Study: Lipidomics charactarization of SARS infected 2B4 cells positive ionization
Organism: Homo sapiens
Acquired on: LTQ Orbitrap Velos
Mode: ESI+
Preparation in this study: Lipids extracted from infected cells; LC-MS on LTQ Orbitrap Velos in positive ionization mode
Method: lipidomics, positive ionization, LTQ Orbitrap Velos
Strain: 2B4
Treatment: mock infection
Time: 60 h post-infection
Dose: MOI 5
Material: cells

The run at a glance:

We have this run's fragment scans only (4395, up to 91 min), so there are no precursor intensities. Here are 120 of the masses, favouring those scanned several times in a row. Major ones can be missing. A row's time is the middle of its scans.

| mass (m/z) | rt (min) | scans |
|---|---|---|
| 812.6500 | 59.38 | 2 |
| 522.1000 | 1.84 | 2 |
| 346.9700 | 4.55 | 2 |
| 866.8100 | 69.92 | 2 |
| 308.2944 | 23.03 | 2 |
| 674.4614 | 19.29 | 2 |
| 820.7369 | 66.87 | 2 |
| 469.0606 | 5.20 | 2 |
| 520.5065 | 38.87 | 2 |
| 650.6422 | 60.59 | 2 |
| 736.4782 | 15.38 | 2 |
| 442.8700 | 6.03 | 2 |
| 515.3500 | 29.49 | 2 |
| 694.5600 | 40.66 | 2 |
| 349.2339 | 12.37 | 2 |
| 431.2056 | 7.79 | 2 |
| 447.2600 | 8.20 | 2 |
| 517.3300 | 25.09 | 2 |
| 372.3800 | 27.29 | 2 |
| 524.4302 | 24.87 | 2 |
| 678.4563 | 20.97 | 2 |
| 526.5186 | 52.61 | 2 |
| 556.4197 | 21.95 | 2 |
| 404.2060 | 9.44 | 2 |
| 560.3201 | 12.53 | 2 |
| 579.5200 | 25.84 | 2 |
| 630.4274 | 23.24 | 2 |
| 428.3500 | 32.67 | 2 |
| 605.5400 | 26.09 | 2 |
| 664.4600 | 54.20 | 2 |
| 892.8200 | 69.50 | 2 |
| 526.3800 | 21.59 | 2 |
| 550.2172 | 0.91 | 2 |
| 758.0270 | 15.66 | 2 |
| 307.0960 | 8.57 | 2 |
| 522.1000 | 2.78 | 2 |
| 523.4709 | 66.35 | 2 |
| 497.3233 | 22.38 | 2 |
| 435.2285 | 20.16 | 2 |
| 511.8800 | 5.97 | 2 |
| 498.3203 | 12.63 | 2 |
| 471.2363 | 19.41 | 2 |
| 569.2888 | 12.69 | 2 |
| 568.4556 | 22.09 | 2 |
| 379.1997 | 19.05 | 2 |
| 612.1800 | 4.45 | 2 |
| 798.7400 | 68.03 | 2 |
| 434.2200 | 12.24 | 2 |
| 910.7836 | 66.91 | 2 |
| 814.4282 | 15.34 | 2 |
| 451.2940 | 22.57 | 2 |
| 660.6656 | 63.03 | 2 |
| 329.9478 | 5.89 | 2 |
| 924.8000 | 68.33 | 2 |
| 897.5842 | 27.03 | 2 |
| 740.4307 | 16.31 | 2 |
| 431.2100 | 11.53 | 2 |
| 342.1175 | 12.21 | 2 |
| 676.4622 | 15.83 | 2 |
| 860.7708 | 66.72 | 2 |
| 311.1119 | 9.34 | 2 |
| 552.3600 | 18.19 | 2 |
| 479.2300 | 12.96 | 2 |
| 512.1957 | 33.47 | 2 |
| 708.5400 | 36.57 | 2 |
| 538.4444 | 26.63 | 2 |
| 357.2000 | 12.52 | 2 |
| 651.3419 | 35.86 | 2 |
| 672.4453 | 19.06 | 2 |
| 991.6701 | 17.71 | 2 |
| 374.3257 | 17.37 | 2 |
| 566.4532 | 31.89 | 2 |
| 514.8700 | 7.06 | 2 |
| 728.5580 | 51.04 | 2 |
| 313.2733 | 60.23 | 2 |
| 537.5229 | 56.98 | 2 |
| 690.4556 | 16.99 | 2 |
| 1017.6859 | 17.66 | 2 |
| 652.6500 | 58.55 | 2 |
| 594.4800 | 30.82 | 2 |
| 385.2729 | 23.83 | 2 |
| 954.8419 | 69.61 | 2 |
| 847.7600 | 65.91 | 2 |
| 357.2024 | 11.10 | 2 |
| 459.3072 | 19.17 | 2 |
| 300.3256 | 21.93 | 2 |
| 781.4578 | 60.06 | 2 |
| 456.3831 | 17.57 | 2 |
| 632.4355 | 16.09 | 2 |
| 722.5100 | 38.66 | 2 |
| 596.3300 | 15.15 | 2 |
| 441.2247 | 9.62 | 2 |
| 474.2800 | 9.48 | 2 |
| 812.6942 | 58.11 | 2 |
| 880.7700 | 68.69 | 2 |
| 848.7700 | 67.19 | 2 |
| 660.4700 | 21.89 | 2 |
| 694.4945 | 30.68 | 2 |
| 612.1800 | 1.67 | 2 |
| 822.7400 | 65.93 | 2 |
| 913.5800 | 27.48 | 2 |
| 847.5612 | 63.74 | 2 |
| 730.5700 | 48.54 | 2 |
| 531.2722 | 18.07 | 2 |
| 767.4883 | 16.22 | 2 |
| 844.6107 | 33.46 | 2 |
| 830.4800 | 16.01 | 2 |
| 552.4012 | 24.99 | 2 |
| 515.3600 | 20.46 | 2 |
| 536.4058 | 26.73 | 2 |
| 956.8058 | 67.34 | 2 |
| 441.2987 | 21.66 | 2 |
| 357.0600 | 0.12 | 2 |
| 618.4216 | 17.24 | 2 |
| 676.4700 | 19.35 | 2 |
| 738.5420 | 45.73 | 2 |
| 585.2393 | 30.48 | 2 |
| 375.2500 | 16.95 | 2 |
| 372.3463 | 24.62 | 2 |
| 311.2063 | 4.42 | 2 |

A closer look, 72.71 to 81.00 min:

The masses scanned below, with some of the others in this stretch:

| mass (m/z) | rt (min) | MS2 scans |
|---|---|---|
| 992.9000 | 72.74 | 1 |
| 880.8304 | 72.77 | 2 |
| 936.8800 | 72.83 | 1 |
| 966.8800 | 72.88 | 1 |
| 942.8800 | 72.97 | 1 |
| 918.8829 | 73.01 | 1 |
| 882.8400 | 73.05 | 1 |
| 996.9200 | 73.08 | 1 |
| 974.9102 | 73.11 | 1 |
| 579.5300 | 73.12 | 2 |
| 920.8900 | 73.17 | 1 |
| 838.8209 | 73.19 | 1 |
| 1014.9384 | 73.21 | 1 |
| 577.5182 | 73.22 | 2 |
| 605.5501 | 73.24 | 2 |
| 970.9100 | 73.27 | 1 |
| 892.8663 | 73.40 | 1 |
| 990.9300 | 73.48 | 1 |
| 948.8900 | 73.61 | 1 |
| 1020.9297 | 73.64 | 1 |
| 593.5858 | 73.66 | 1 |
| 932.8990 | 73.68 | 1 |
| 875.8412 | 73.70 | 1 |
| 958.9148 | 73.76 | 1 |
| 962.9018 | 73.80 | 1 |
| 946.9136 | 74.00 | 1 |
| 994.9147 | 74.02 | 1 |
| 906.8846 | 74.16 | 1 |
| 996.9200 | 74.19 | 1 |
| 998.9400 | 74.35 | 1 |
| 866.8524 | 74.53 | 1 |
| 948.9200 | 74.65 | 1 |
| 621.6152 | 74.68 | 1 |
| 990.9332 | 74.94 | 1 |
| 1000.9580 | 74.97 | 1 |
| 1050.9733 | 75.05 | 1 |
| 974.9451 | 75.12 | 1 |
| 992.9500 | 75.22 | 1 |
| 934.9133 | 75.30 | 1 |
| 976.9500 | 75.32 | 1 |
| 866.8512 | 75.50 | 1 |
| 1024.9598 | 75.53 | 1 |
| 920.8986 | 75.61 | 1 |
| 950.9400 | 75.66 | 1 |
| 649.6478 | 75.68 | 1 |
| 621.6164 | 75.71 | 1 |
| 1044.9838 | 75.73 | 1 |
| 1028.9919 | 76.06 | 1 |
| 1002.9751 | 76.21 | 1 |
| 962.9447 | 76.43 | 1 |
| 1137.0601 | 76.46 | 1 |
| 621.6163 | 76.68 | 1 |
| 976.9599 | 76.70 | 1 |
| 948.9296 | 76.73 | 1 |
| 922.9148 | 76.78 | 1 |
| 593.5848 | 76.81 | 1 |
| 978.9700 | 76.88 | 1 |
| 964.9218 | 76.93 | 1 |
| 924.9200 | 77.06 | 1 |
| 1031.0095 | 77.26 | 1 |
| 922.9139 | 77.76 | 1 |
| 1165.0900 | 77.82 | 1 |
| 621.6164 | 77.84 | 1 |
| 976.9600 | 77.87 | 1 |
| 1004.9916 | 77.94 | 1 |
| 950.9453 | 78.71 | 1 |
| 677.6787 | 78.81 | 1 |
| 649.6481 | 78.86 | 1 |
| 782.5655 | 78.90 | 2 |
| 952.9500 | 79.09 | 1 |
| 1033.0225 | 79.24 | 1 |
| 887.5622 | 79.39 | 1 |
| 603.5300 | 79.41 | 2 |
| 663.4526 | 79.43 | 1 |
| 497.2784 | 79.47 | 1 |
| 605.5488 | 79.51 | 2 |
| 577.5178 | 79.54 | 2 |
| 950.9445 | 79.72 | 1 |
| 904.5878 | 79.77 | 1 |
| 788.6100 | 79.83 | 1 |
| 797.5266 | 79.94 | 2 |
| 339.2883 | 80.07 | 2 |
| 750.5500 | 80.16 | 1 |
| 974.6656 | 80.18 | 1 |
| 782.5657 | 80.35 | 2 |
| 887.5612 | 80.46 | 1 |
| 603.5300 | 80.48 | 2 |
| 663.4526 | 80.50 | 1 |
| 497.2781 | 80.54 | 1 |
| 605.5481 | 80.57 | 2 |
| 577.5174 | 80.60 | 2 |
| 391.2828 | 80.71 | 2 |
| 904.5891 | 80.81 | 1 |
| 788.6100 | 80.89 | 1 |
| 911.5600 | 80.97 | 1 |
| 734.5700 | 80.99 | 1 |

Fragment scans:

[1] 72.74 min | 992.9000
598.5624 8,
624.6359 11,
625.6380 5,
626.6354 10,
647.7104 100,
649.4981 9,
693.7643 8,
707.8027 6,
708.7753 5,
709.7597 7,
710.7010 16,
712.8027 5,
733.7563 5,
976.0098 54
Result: Tentative composition C65H118NO5+. A better scan would help confirm this.

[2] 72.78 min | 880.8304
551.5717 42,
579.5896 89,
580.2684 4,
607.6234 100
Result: Tentative composition C55H110NO6+. A better scan would help confirm this.

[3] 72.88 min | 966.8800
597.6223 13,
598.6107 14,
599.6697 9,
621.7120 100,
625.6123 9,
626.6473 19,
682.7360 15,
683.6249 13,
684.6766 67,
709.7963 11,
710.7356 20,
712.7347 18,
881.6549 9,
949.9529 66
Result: Tentative composition C61H117NNaO5+. This ion alone may not settle the call.

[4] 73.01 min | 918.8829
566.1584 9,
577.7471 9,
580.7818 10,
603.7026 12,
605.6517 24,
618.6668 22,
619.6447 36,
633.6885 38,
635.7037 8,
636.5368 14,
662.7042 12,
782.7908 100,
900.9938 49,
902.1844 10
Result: Tentative composition C59H116NO5+.
Peaks: 782.7908 C54H102O2+•; 635.7037 C44H91O+; 633.6885 C44H89O+

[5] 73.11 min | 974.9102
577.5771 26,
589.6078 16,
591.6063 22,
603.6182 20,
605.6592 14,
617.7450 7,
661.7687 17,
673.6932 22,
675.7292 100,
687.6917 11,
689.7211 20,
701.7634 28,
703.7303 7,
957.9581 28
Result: Tentative composition C62H120NO6+.

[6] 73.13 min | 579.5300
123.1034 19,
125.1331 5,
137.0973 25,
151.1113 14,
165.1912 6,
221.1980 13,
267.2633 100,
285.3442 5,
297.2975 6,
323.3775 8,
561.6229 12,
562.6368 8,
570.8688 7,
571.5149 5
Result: Ion formula C37H71O4+; adduct and structure open. A better scan would help confirm this.

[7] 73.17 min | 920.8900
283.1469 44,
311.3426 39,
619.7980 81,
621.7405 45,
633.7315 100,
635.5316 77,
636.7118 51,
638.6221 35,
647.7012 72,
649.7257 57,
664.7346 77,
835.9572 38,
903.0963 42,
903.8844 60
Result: Tentative composition C59H116NO5+. The selected precursor is its M+2 isotope peak.

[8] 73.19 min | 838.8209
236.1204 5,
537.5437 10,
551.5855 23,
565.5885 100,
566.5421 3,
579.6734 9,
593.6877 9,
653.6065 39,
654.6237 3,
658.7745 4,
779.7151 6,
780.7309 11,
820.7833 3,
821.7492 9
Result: Tentative composition C53H108NO5+.
Peaks: 653.6065 C41H81O5+ loss of C12H27N; 565.5885 C38H77O2+

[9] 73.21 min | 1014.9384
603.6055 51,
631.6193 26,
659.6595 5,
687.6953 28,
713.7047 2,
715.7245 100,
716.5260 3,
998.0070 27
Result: Tentative composition C65H124NO6+. A better scan would help confirm this.

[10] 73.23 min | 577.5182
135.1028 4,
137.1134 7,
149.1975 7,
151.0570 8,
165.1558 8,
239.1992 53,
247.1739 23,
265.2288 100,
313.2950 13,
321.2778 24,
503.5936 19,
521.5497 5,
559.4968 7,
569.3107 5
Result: Tentative composition C37H69O4+.

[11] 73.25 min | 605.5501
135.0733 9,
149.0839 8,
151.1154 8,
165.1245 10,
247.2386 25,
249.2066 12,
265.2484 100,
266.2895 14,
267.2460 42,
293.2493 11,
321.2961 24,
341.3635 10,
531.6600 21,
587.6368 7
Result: Tentative composition C39H73O4+. Some main peaks are unassigned, so the spectrum may be mixed.

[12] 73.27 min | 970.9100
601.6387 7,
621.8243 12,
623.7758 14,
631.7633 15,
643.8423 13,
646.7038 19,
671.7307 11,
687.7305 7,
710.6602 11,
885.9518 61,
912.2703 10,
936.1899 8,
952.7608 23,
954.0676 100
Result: Tentative composition C63H120NO5+. A better scan would help confirm this.

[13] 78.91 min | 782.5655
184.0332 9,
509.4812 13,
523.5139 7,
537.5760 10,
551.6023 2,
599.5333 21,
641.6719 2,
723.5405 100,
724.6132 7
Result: Tentative composition C44H81NO8P+. A better scan would help confirm this. Some main peaks are unassigned, so the spectrum may be mixed.

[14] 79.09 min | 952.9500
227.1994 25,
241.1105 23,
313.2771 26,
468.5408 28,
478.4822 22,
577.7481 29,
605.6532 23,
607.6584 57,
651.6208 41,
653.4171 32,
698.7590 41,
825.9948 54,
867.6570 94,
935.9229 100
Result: Tentative composition C61H124NO5+. The selected precursor is its M+2 isotope peak.

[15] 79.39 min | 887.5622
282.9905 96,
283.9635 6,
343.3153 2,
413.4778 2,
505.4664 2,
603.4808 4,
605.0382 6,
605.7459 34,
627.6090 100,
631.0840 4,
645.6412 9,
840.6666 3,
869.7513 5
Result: Tentative composition C45H85NaO13P+. A better scan would help confirm this.

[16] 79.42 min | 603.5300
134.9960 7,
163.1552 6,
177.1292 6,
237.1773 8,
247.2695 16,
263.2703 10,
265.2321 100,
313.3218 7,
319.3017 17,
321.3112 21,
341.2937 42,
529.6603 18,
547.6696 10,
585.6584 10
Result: Ion formula C39H71O4+; adduct and structure open. A better scan would help confirm this. Some main peaks are unassigned, so the spectrum may be mixed.

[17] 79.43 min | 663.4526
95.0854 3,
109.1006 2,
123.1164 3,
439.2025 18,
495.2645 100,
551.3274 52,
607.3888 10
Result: [M+H]+ of C42H63O4P; probably Tris(2,4-di-tert-butylphenyl)phosphate, CC(C)(C)c1ccc(OP(=O)(Oc2ccc(C(C)(C)C)cc2C(C)(C)C)Oc2ccc(C(C)(C)C)cc2C(C)(C)C)c(C(C)(C)C)c1 or a near isomer. Class: Organic phosphoric acids and derivatives.
Peaks: 607.3888 C38H56O4P+ loss of C4H8; 551.3274 C34H48O4P+ loss of C8H16; 495.2645 C30H40O4P+ loss of C12H24; 439.2025 C26H32O4P+
Possible structures for C42H63O4P [M+H]+ (probability): Tris(2,4-di-tert-butylphenyl)phosphate, CC(C)(C)c1ccc(OP(=O)(Oc2ccc(C(C)(C)C)cc2C(C)(C)C)Oc2ccc(C(C)(C)C)cc2C(C)(C)C)c(C(C)(C)C)c1 (43%); tris(3,5-ditert-butylphenyl) phosphate, CC(C)(C)c1cc(OP(=O)(Oc2cc(C(C)(C)C)cc(C(C)(C)C)c2)Oc2cc(C(C)(C)C)cc(C(C)(C)C)c2)cc(C(C)(C)C)c1 (4%); not listed (53%)

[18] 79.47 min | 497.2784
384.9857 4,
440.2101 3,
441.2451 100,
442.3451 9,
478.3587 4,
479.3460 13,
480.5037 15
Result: Ion formula C28H43NaO4P+; adduct and structure open. This ion alone may not settle the call. Some main peaks are unassigned, so the spectrum may be mixed.

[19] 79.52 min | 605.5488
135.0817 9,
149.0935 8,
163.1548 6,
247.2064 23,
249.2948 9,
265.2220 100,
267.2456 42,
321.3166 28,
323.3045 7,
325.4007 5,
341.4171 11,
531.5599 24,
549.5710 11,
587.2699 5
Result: Tentative composition C39H73O4+.

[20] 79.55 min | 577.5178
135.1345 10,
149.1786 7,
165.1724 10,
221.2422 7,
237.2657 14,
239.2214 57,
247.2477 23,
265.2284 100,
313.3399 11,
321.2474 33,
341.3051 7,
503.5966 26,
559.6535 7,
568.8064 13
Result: Ion formula C37H69O4+; adduct and structure open. A better scan would help confirm this. Some main peaks are unassigned, so the spectrum may be mixed.

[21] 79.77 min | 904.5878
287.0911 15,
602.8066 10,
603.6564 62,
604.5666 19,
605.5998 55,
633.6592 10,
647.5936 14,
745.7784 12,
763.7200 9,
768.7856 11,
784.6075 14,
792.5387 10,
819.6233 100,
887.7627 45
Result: Tentative composition C47H87NO13P+.

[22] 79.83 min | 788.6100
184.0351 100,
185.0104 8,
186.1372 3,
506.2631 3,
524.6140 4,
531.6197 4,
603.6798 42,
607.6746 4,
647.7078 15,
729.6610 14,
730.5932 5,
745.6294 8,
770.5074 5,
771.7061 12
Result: Tentative composition C44H87NO8P+. A better scan would help confirm this.

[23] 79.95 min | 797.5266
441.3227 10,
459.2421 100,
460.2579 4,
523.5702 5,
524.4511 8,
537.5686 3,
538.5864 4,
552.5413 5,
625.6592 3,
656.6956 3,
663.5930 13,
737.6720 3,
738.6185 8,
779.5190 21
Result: Tentative composition C42H79NaO10P+. A better scan would help confirm this. Some main peaks are unassigned, so the spectrum may be mixed.

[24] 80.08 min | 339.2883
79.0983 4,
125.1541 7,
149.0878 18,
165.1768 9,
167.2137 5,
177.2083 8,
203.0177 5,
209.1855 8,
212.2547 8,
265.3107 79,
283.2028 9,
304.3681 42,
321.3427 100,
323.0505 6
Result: Ion formula C21H39O3+; adduct and structure open. A better scan would help confirm this. Some main peaks are unassigned, so the spectrum may be mixed.

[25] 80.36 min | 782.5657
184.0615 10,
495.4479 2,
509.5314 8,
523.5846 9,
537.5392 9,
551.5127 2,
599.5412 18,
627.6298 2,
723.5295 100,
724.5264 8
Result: Lipid PC 34:1 (C42H82NO8P, [M+Na]+); chains and positions are not fixed. A better scan would help confirm this.
Peaks: 599.5412 C40H71O3+

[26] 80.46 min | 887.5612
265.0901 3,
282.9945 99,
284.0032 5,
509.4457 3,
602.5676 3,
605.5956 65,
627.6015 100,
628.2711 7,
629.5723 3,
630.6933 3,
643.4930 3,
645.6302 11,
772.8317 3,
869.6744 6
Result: Tentatively the lipid PI 38:4 (C47H83O13P, [M+H]+). A better scan would help confirm this.

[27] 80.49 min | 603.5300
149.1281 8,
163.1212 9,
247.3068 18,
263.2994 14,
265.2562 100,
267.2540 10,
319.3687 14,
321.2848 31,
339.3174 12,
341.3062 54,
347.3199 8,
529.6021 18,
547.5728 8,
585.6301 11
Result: Ion formula C39H71O4+; adduct and structure open. A better scan would help confirm this. Some main peaks are unassigned, so the spectrum may be mixed.

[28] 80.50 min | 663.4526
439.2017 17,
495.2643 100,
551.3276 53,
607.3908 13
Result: [M+H]+ of C42H63O4P; probably Tris(2,4-di-tert-butylphenyl)phosphate, CC(C)(C)c1ccc(OP(=O)(Oc2ccc(C(C)(C)C)cc2C(C)(C)C)Oc2ccc(C(C)(C)C)cc2C(C)(C)C)c(C(C)(C)C)c1 or a near isomer. Class: Organic phosphoric acids and derivatives.
Peaks: 607.3908 C38H56O4P+ loss of C4H8; 551.3276 C34H48O4P+ loss of C8H16; 495.2643 C30H40O4P+ loss of C12H24; 439.2017 C26H32O4P+
Possible structures for C42H63O4P [M+H]+ (probability): Tris(2,4-di-tert-butylphenyl)phosphate, CC(C)(C)c1ccc(OP(=O)(Oc2ccc(C(C)(C)C)cc2C(C)(C)C)Oc2ccc(C(C)(C)C)cc2C(C)(C)C)c(C(C)(C)C)c1 (43%); tris(3,5-ditert-butylphenyl) phosphate, CC(C)(C)c1cc(OP(=O)(Oc2cc(C(C)(C)C)cc(C(C)(C)C)c2)Oc2cc(C(C)(C)C)cc(C(C)(C)C)c2)cc(C(C)(C)C)c1 (4%); not listed (53%)

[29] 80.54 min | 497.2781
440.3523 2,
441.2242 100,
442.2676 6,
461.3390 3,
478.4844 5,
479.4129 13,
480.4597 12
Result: Ion formula C28H43NaO4P+; adduct and structure open. This ion alone may not settle the call. Some main peaks are unassigned, so the spectrum may be mixed.

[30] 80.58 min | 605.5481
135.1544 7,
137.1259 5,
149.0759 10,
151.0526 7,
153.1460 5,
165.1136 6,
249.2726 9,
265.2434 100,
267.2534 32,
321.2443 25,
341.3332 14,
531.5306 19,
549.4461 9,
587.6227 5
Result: Ion formula C39H73O4+; adduct and structure open. A better scan would help confirm this.

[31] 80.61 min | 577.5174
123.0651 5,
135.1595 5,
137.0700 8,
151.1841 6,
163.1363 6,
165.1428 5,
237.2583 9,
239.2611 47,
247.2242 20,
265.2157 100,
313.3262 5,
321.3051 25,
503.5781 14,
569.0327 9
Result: Tentative composition C37H69O4+.

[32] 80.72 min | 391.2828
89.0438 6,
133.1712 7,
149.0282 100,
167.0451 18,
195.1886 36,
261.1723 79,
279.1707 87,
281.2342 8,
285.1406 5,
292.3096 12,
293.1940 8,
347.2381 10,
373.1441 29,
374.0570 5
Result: Tentative composition C24H39O4+. Some main peaks are unassigned, so the spectrum may be mixed.

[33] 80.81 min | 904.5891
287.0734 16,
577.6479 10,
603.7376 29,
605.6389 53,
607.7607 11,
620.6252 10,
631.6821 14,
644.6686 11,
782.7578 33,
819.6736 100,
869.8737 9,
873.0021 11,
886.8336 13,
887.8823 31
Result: Tentative composition C47H87NO13P+. Some main peaks are unassigned, so the spectrum may be mixed.

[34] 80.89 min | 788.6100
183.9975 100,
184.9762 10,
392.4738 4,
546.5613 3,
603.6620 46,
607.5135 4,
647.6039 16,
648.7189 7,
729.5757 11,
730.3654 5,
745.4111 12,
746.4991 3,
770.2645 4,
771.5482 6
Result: Tentative composition C44H87NO8P+. A better scan would help confirm this.

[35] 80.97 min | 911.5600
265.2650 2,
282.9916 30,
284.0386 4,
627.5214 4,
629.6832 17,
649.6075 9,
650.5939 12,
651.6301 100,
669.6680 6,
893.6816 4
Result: Probably PI 38:3, C47H85O13P, as [M+Na]+. A better scan would help confirm this.
Peaks: 651.6301 C42H83O4+

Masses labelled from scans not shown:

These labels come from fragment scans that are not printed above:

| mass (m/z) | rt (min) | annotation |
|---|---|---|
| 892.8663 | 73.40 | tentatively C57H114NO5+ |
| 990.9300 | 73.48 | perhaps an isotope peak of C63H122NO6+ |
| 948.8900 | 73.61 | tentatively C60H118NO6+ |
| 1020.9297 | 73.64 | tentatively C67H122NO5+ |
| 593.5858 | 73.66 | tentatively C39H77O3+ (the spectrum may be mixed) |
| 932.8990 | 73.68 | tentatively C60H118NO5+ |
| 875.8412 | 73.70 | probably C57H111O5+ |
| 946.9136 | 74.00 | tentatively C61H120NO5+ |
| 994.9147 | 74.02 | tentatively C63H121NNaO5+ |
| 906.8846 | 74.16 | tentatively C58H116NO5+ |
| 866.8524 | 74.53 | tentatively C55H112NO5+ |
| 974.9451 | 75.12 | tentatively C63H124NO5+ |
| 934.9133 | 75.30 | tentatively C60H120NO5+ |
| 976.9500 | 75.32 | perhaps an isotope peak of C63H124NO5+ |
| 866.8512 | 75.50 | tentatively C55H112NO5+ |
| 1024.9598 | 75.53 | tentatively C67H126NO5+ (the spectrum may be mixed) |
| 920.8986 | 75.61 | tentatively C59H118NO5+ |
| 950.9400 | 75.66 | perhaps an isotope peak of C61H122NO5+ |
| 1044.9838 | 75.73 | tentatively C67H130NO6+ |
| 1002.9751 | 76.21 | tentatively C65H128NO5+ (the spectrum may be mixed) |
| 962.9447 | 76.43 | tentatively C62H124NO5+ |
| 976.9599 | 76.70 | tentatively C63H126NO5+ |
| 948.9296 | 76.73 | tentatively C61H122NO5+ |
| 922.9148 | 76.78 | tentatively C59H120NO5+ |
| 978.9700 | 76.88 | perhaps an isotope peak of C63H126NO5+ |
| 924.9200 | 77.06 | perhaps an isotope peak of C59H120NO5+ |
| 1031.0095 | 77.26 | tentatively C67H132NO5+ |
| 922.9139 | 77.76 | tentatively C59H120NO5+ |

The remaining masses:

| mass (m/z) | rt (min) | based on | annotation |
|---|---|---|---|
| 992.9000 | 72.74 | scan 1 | tentatively C65H118NO5+ |
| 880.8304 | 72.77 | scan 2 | tentatively C55H110NO6+ |
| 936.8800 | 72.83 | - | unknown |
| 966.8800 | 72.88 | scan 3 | tentatively C61H117NNaO5+ |
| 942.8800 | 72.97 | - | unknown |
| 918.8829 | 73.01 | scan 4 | tentatively C59H116NO5+ |
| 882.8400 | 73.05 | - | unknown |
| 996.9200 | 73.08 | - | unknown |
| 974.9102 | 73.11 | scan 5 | tentatively C62H120NO6+ |
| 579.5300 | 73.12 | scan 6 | probably C37H71O4+ |
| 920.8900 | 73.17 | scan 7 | perhaps an isotope peak of C59H116NO5+ |
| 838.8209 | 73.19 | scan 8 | tentatively C53H108NO5+ |
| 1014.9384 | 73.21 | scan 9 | tentatively C65H124NO6+ |
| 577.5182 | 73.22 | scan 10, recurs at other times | tentatively C37H69O4+ (perhaps background, or a peak's tail) |
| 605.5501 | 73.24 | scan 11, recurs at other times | tentatively C39H73O4+ (the spectrum may be mixed) (perhaps background, or a peak's tail) |
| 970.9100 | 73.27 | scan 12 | tentatively C63H120NO5+ |
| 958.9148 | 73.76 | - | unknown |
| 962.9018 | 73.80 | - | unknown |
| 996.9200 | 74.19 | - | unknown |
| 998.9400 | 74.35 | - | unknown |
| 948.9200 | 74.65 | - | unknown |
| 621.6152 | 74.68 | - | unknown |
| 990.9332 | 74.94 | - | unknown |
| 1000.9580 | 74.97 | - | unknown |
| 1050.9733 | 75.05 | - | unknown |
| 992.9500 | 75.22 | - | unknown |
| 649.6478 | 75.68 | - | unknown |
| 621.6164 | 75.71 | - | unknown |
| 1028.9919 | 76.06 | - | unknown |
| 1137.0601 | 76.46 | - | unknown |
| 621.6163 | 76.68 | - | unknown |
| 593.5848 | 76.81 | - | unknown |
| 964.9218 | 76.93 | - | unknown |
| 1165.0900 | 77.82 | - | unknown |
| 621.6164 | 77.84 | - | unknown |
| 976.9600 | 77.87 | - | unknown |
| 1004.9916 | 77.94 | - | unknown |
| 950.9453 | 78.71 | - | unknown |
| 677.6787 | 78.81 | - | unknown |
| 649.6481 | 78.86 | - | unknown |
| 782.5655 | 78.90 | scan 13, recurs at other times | tentatively C44H81NO8P+ (the spectrum may be mixed) (perhaps background, or a peak's tail) |
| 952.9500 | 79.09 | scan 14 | perhaps an isotope peak of C61H124NO5+ |
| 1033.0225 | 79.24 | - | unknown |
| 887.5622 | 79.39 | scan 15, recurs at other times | tentatively C45H85NaO13P+ (perhaps background, or a peak's tail) |
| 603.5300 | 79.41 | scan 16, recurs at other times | probably C39H71O4+ (the spectrum may be mixed) (perhaps background, or a peak's tail) |
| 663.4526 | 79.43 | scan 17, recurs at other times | likely Tris(2,4-di-tert-butylphenyl)phosphate or an isomer, C42H63O4P [M+H]+, usually a lab contaminant (perhaps background, or a peak's tail) |
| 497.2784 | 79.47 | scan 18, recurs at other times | probably C28H43NaO4P+ (the spectrum may be mixed) (perhaps background, or a peak's tail) |
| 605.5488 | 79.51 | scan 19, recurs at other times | tentatively C39H73O4+ (perhaps background, or a peak's tail) |
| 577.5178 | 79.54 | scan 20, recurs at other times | probably C37H69O4+ (the spectrum may be mixed) (perhaps background, or a peak's tail) |
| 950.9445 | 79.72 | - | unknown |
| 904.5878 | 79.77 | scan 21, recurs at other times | tentatively C47H87NO13P+ (perhaps background, or a peak's tail) |
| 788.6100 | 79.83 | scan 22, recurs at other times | tentatively C44H87NO8P+ (perhaps background, or a peak's tail) |
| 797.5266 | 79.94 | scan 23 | tentatively C42H79NaO10P+ (the spectrum may be mixed) |
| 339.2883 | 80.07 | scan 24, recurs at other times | probably C21H39O3+ (the spectrum may be mixed) (perhaps background, or a peak's tail) |
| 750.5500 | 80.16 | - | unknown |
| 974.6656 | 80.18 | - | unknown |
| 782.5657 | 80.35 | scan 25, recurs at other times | likely PC 34:1, C42H82NO8P [M+Na]+ (perhaps background, or a peak's tail) |
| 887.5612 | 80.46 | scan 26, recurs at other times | tentatively PI 38:4, C47H83O13P [M+H]+ (perhaps background, or a peak's tail) |
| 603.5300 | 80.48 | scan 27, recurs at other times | probably C39H71O4+ (the spectrum may be mixed) (perhaps background, or a peak's tail) |
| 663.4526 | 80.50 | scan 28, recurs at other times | likely Tris(2,4-di-tert-butylphenyl)phosphate or an isomer, C42H63O4P [M+H]+, usually a lab contaminant (perhaps background, or a peak's tail) |
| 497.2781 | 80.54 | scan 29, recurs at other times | probably C28H43NaO4P+ (the spectrum may be mixed) (perhaps background, or a peak's tail) |
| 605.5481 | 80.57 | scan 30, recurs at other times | probably C39H73O4+ (perhaps background, or a peak's tail) |
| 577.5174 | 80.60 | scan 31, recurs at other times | tentatively C37H69O4+ (perhaps background, or a peak's tail) |
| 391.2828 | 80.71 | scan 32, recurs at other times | tentatively C24H39O4+ (the spectrum may be mixed) (perhaps background, or a peak's tail) |
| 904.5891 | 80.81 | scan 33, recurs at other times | tentatively C47H87NO13P+ (the spectrum may be mixed) (perhaps background, or a peak's tail) |
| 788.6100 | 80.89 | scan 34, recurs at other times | tentatively C44H87NO8P+ (perhaps background, or a peak's tail) |
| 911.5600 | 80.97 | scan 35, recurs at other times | likely PI 38:3, C47H85O13P [M+Na]+ (perhaps background, or a peak's tail) |
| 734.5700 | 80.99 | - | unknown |